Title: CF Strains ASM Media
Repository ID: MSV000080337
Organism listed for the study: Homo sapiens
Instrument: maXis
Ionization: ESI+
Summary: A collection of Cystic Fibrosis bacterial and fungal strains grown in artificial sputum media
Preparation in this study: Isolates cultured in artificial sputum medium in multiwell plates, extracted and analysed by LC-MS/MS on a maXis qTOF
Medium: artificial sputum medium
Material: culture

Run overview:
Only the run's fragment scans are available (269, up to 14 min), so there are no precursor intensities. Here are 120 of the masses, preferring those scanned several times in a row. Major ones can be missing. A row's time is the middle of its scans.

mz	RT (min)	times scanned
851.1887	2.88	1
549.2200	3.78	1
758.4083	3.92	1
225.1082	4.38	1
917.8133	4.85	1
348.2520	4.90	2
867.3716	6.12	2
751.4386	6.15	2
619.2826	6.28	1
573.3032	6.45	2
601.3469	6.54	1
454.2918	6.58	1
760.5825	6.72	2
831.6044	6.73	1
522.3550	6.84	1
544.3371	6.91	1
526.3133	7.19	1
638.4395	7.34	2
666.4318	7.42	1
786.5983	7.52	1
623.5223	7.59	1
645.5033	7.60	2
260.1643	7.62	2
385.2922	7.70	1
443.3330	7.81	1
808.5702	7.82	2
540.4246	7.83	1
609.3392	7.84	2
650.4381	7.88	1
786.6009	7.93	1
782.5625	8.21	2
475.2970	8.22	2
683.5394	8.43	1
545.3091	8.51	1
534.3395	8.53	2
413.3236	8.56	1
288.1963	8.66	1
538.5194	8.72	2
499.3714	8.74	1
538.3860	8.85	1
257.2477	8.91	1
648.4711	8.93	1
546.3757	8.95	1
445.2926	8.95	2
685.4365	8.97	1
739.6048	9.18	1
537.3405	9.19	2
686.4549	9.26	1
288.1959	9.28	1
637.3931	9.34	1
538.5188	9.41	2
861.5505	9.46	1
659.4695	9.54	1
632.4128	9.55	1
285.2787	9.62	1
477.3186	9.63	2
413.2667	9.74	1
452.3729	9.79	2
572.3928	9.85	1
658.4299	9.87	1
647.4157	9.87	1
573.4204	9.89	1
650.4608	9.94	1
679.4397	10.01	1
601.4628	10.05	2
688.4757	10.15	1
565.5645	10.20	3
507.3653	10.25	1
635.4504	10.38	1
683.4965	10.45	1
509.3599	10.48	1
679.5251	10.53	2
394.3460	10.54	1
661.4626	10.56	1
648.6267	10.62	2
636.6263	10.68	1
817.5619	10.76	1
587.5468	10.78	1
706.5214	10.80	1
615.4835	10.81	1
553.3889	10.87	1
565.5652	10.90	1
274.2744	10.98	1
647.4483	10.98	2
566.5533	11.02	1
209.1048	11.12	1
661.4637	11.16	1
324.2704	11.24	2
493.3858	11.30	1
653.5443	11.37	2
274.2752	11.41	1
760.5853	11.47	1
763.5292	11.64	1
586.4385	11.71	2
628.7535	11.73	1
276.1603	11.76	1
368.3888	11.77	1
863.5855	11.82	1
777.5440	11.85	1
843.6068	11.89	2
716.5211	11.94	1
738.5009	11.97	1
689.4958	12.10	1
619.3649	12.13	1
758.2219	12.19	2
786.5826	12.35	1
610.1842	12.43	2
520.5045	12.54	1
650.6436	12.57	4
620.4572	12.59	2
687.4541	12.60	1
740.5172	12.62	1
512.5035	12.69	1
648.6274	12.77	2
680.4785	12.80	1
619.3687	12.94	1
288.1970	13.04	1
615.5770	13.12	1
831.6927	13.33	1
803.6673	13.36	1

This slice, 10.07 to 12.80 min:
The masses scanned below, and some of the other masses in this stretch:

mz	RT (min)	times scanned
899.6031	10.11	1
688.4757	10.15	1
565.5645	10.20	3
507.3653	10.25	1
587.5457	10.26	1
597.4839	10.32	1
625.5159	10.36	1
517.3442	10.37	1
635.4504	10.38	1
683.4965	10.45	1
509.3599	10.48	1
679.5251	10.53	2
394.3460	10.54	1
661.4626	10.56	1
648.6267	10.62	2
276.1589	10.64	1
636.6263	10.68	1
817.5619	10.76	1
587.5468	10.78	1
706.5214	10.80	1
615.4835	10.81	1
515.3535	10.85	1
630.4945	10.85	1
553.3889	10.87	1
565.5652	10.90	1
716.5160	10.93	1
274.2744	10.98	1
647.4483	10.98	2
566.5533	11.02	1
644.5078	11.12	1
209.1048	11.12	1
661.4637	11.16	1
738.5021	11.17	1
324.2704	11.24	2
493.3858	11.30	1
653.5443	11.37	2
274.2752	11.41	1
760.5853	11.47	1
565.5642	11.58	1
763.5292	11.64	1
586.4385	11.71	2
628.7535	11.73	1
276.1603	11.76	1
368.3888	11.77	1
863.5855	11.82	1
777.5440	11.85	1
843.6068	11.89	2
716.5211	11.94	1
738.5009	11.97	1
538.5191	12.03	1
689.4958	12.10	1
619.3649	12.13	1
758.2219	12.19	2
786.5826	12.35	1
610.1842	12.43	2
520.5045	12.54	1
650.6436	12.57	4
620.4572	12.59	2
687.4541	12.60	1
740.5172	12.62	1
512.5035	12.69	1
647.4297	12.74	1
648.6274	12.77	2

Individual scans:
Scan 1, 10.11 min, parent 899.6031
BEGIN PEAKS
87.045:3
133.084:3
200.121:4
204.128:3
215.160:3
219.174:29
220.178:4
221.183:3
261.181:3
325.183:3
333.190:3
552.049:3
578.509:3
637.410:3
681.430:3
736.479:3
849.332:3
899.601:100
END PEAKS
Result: Best ion formula, uncertain: C56H83O9+. Another ion of the same compound would help confirm this.
Peak assignments:
- 87.045 C4H7O2+
- 219.174 C15H23O+
- 325.183 C14H29O8+
- 333.190 C16H29O7+
- 637.410 C39H57O7+
- 899.601 C56H83O9+ (precursor)

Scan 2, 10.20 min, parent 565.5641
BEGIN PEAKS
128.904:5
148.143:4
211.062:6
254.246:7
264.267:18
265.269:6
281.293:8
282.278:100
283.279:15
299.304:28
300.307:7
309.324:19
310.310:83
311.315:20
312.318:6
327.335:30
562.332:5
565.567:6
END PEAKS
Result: Likely N-[2-(hexadecanoylamino)ethyl]octadecanamide, CCCCCCCCCCCCCCCCCC(=O)NCCNC(=O)CCCCCCCCCCCCCCC or a close isomer (C36H72N2O2, [M+H]+).
Peak assignments:
- 264.267 C18H34N+
- 281.293 C18H37N2+
- 282.278 C18H36NO+
- 299.304 C18H39N2O+
- 310.310 C20H40NO+
- 327.335 C20H43N2O+
- 565.567 C36H73N2O2+ (precursor)

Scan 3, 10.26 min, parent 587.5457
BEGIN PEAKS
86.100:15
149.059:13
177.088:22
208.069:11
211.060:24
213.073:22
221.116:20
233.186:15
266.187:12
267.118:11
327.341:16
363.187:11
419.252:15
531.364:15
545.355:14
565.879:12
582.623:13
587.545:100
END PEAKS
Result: Comes out with scan 2, and the two masses fit one molecule, C36H72N2O2, as [M+H]+ there and [M+Na]+ here. The ion is then C36H72N2NaO2+.

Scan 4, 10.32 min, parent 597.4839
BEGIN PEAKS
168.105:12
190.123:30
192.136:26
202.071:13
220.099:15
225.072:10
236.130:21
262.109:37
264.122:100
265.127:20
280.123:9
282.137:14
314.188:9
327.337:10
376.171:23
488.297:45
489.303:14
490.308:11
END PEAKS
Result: Unknown.

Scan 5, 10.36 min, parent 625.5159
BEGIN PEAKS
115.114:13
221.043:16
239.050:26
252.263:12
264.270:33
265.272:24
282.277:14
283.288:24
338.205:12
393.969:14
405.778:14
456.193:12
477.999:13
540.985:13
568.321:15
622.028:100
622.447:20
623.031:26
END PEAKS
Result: Not annotated.

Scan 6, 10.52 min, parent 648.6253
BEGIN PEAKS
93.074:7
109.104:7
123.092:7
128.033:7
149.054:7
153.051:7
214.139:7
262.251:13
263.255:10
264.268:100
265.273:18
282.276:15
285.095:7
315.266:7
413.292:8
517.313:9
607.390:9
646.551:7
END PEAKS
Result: Likely the lipid Cer 42:2;O2 (C42H81NO3, [M+H]+).
Peak assignments:
- 262.251 C18H32N+
- 264.268 C18H34N+
- 315.266 C22H35O+

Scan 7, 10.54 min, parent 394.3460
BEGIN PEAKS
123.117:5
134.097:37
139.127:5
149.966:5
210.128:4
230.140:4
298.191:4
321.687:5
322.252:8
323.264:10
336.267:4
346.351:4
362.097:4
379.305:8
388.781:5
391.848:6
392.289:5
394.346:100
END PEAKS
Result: [M+H]+ of C28H43N, probably DODPA, CC(C)(C)CC(C)(C)c1ccc(Nc2ccc(C(C)(C)CC(C)(C)C)cc2)cc1.

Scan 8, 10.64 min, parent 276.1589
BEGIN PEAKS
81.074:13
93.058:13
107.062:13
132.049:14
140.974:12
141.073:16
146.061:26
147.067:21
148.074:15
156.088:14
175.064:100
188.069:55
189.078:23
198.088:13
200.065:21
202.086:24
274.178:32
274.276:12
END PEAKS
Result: C16H22NO3+; most likely C16H21NO3 as [M+H]+. No structure assigned.

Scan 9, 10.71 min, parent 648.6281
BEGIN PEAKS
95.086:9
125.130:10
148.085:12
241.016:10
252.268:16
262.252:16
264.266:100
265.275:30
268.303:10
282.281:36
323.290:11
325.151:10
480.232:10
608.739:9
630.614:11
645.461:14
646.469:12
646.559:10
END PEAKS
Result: Fragments are those of a ceramide. Mass fits Cer 18:1;O2/24:1, C42H81NO3, as [M+H]+. Double-bond positions are not determined.
Peak assignments:
- 95.086 C7H11+
- 252.268 C17H34N+
- 262.252 C18H32N+
- 282.281 C18H36NO+
- 630.614 C42H80NO2+ (loss of H2O)

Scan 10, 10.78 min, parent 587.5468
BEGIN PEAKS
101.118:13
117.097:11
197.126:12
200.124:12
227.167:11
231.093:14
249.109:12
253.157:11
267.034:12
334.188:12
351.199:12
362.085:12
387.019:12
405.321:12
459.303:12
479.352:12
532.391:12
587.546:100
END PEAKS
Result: Best ion formula, uncertain: C36H72N2NaO2+. Another ion of the same compound would help confirm this. Some main peaks are unassigned, so the spectrum may be mixed.

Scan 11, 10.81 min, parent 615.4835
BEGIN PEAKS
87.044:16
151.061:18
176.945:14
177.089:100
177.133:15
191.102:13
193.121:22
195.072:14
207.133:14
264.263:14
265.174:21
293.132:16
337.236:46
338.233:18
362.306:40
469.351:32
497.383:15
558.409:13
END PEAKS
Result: Low-mass fragments fit 87.044 C4H7O2+.

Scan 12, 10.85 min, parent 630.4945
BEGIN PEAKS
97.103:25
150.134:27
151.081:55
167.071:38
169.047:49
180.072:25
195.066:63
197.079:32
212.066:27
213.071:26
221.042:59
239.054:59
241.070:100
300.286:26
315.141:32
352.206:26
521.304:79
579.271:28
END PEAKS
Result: Best ion formula, uncertain: C35H68NO8+.

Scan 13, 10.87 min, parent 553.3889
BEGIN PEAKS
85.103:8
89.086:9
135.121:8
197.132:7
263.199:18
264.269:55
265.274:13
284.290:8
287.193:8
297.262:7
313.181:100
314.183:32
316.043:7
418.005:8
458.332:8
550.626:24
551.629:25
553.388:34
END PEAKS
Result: Best ion formula, uncertain: C33H54NaO5+. A better scan would help confirm this.

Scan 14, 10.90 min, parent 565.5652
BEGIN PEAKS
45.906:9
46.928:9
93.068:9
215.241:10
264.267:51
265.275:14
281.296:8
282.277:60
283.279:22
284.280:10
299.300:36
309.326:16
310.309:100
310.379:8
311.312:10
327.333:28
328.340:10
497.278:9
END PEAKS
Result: Best ion formula, uncertain: C36H73N2O2+.
Chance of each structure for C36H72N2O2 [M+H]+:
- N-[2-(hexadecanoylamino)ethyl]octadecanamide, CCCCCCCCCCCCCCCCCC(=O)NCCNC(=O)CCCCCCCCCCCCCCC: 0.34
- N-[4-(hexadecanoylamino)butyl]hexadecanamide, CCCCCCCCCCCCCCCC(=O)NCCCCNC(=O)CCCCCCCCCCCCCCC: 0.09
- something else: 0.57
Peak assignments:
- 264.267 C18H34N+
- 281.296 C18H37N2+
- 309.326 C20H41N2+
- 310.309 C20H40NO+

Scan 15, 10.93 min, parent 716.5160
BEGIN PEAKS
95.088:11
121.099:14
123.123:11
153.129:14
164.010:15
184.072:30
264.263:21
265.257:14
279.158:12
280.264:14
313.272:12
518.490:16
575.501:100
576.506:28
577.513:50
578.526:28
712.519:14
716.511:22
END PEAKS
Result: Best ion formula, uncertain: C39H75NO8P+. A better scan would help confirm this.
Peak assignments:
- 164.010 C4H7NO4P+
- 279.158 C16H23O4+
- 280.264 C18H34NO+
- 313.272 C19H37O3+
- 575.501 C37H67O4+ (loss of C2H8NO4P)

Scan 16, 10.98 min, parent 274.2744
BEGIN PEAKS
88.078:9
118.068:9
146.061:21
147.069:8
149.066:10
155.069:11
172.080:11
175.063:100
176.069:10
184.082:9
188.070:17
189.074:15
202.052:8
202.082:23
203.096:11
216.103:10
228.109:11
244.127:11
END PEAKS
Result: Best ion formula, uncertain: C16H36NO2+. Some main peaks are unassigned, so the spectrum may be mixed.

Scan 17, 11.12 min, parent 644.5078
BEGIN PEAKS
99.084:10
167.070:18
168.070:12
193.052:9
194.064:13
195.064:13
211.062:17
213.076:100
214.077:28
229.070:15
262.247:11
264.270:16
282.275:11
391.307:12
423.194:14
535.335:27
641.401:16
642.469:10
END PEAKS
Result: Likely the lipid HexCer 30:1;O2 (C36H69NO8, [M+H]+). A better scan would help confirm this.
Peak assignments:
- 167.070 C9H11O3+
- 195.064 C10H11O4+
- 211.062 C10H11O5+
- 213.076 C10H13O5+
- 229.070 C10H13O6+
- 264.270 C18H34N+
- 391.307 C21H43O6+

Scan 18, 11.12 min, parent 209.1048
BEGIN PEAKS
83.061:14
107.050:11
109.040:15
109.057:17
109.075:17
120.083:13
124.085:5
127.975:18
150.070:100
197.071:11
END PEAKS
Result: Low-mass fragments fit 83.061 C4H7N2+.

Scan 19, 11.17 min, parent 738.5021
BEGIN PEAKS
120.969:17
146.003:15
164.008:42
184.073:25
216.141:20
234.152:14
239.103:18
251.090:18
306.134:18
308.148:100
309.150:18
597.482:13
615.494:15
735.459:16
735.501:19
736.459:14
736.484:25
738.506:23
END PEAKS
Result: Best ion formula, uncertain: C39H74NNaO8P+. A better scan would help confirm this.
Peak assignments:
- 120.969 C2H2O4P+
- 164.008 C2H8NNaO4P+
- 597.482 C37H66NaO4+ (loss of C2H8NO4P)
- 615.494 C37H68NaO5+ (loss of C2H6NO3P)
- 738.506 C39H74NNaO8P+ (precursor)

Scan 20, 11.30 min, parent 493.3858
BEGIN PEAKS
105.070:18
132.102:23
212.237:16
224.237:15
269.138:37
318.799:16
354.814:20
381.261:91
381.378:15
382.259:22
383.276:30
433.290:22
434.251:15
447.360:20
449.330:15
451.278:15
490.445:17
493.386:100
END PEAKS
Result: Best ion formula, uncertain: C28H54NaO5+. A better scan would help confirm this. Some main peaks are unassigned, so the spectrum may be mixed.

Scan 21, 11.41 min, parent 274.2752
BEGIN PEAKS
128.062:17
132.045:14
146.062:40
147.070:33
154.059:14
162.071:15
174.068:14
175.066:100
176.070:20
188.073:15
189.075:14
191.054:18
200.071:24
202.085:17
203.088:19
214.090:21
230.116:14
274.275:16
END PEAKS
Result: Best ion formula, uncertain: C16H36NO2+. A better scan would help confirm this. Some main peaks are unassigned, so the spectrum may be mixed.

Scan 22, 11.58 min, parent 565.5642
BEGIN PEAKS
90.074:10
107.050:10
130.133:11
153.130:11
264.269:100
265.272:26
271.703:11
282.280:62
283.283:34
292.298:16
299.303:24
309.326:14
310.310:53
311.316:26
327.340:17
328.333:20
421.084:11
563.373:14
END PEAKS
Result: Tentatively N-[2-(hexadecanoylamino)ethyl]octadecanamide, CCCCCCCCCCCCCCCCCC(=O)NCCNC(=O)CCCCCCCCCCCCCCC or a related isomer (C36H72N2O2, [M+H]+).
Peak assignments:
- 107.050 C7H7O+
- 264.269 C18H34N+
- 282.280 C18H36NO+
- 292.298 C20H38N+
- 299.303 C18H39N2O+
- 309.326 C20H41N2+
- 310.310 C20H40NO+
- 327.340 C20H43N2O+

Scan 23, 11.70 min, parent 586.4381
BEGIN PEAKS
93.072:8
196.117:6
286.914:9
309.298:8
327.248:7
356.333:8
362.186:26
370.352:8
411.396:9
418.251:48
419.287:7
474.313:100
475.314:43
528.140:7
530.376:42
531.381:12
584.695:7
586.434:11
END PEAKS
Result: C36H61NO3P+; most likely C36H60NO3P as [M+H]+. No structure assigned.
Chance of each structure for C36H60NO3P [M+H]+:
- CCCCN(CCCC)P(=O)(Oc1ccc(C(C)(C)C)cc1C(C)(C)C)Oc1ccc(C(C)(C)C)cc1C(C)(C)C (in silico): 0.11
- CC(C)(C)c1cc(C(C)(C)C)c(OP(N)(=O)Oc2c(C(C)(C)C)cc(C(C)(C)C)cc2C(C)(C)C)c(C(C)(C)C)c1 (in silico): 0.03
- something else: 0.86
Peak assignments:
- 356.333 C25H42N+
- 362.186 C20H29NO3P+
- 411.396 C30H51+ (loss of C6H10NO3P)
- 418.251 C24H37NO3P+ (loss of C12H24)
- 474.313 C28H45NO3P+ (loss of C8H16)
- 530.376 C32H53NO3P+ (loss of C4H8)
- 586.434 C36H61NO3P+ (precursor)

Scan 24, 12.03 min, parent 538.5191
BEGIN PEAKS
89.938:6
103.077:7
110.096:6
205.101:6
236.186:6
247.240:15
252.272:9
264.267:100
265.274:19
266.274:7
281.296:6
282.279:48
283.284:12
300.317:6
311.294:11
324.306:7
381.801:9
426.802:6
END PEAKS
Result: The fragments point to ceramide: Cer 18:1;O2/16:0, C34H67NO3, [M+H]+.
Peak assignments:
- 103.077 C5H11O2+
- 110.096 C7H12N+
- 247.240 C18H31+
- 264.267 C18H34N+
- 282.279 C18H36NO+
- 311.294 C20H39O2+

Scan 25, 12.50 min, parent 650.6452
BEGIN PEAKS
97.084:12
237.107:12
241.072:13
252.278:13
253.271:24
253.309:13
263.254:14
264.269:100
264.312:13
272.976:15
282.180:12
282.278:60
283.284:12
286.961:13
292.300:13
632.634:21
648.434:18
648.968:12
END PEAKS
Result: Lipid: Cer 18:1;O2/24:0 (C42H83NO3, [M+H]+).
Peak assignments:
- 264.269 C18H34N+
- 282.278 C18H36NO+
- 292.300 C20H38N+
- 632.634 C42H82NO2+ (loss of H2O)

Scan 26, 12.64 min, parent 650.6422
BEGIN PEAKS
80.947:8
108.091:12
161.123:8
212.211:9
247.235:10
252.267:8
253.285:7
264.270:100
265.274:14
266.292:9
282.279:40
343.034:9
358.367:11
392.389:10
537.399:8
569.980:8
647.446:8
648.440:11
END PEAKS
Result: Lipid: Cer 18:1;O2/24:0 (C42H83NO3, [M+H]+). Double-bond positions are not determined.
Peak assignments:
- 252.267 C17H34N+
- 264.270 C18H34N+
- 282.279 C18H36NO+
- 358.367 C22H48NO2+
- 392.389 C26H50NO+

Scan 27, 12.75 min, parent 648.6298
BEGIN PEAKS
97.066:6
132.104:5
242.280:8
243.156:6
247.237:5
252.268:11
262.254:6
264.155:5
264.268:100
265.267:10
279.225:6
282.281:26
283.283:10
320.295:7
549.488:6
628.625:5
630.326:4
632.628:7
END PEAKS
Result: [M+H]+ of Cer 18:1;O2/24:1, C42H81NO3 (rule-based lipid annotation). Double-bond positions are not determined.
Peak assignments:
- 97.066 C6H9O+
- 252.268 C17H34N+
- 262.254 C18H32N+
- 264.268 C18H34N+
- 282.281 C18H36NO+
- 320.295 C21H38NO+

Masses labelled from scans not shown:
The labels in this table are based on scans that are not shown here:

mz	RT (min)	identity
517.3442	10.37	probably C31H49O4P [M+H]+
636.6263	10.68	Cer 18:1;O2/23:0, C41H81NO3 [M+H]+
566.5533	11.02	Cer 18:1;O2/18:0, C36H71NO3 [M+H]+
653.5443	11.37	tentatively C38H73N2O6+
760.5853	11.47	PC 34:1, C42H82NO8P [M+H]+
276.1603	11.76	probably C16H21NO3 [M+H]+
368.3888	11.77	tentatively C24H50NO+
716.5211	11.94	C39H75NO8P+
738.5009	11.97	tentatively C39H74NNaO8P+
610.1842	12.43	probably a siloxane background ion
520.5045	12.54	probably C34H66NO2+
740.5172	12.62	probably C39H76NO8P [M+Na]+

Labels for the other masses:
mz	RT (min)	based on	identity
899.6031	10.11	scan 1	tentatively C56H83O9+
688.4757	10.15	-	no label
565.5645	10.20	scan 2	likely N-[2-(hexadecanoylamino)ethyl]octadecanamide or an isomer, C36H72N2O2 [M+H]+, usually a lab contaminant
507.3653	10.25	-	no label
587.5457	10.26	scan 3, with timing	probably [M+Na]+ of the molecule that gives 565.5645 (likely N-[2-(hexadecanoylamino)ethyl]octadecanamide or an isomer), usually a lab contaminant
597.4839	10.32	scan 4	no label
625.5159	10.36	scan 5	no label
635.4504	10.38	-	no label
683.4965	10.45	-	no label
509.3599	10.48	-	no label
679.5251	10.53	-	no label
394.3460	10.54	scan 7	likely DODPA, C28H43N [M+H]+, usually a lab contaminant
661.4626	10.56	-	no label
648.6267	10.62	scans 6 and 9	likely Cer 42:2;O2, C42H81NO3 [M+H]+
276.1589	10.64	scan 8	probably C16H21NO3 [M+H]+
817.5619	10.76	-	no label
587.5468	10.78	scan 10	tentatively C36H72N2NaO2+ (the spectrum may be mixed)
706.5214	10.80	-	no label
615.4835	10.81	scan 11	no label
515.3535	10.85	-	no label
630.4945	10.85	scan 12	tentatively C35H68NO8+
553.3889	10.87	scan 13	tentatively C33H54NaO5+
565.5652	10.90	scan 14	tentatively C36H73N2O2+
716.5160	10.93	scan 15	tentatively C39H75NO8P+
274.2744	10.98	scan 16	tentatively C16H36NO2+ (the spectrum may be mixed)
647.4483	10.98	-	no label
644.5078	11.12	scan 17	likely HexCer 30:1;O2, C36H69NO8 [M+H]+
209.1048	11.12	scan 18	no label
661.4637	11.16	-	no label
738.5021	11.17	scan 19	tentatively C39H74NNaO8P+
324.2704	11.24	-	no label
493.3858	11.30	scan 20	tentatively C28H54NaO5+ (the spectrum may be mixed)
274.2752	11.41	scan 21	tentatively C16H36NO2+ (the spectrum may be mixed)
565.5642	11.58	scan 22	tentatively N-[2-(hexadecanoylamino)ethyl]octadecanamide or an isomer, C36H72N2O2 [M+H]+, usually a lab contaminant
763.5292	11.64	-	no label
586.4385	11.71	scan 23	probably C36H60NO3P [M+H]+
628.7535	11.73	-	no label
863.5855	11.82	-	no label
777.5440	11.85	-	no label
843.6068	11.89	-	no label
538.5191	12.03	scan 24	Cer 18:1;O2/16:0, C34H67NO3 [M+H]+
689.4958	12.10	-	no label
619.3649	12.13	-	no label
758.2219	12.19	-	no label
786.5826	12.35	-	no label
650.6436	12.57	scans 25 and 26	Cer 18:1;O2/24:0, C42H83NO3 [M+H]+
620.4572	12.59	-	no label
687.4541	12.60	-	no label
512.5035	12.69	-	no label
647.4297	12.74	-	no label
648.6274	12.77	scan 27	Cer 18:1;O2/24:1, C42H81NO3 [M+H]+

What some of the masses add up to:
- At 10.20 min, 2 masses probably come from one molecule, likely N-[2-(hexadecanoylamino)ethyl]octadecanamide or an isomer (C36H72N2O2), usually a lab contaminant: 565.5645 [M+H]+ and 587.5457 [M+Na]+.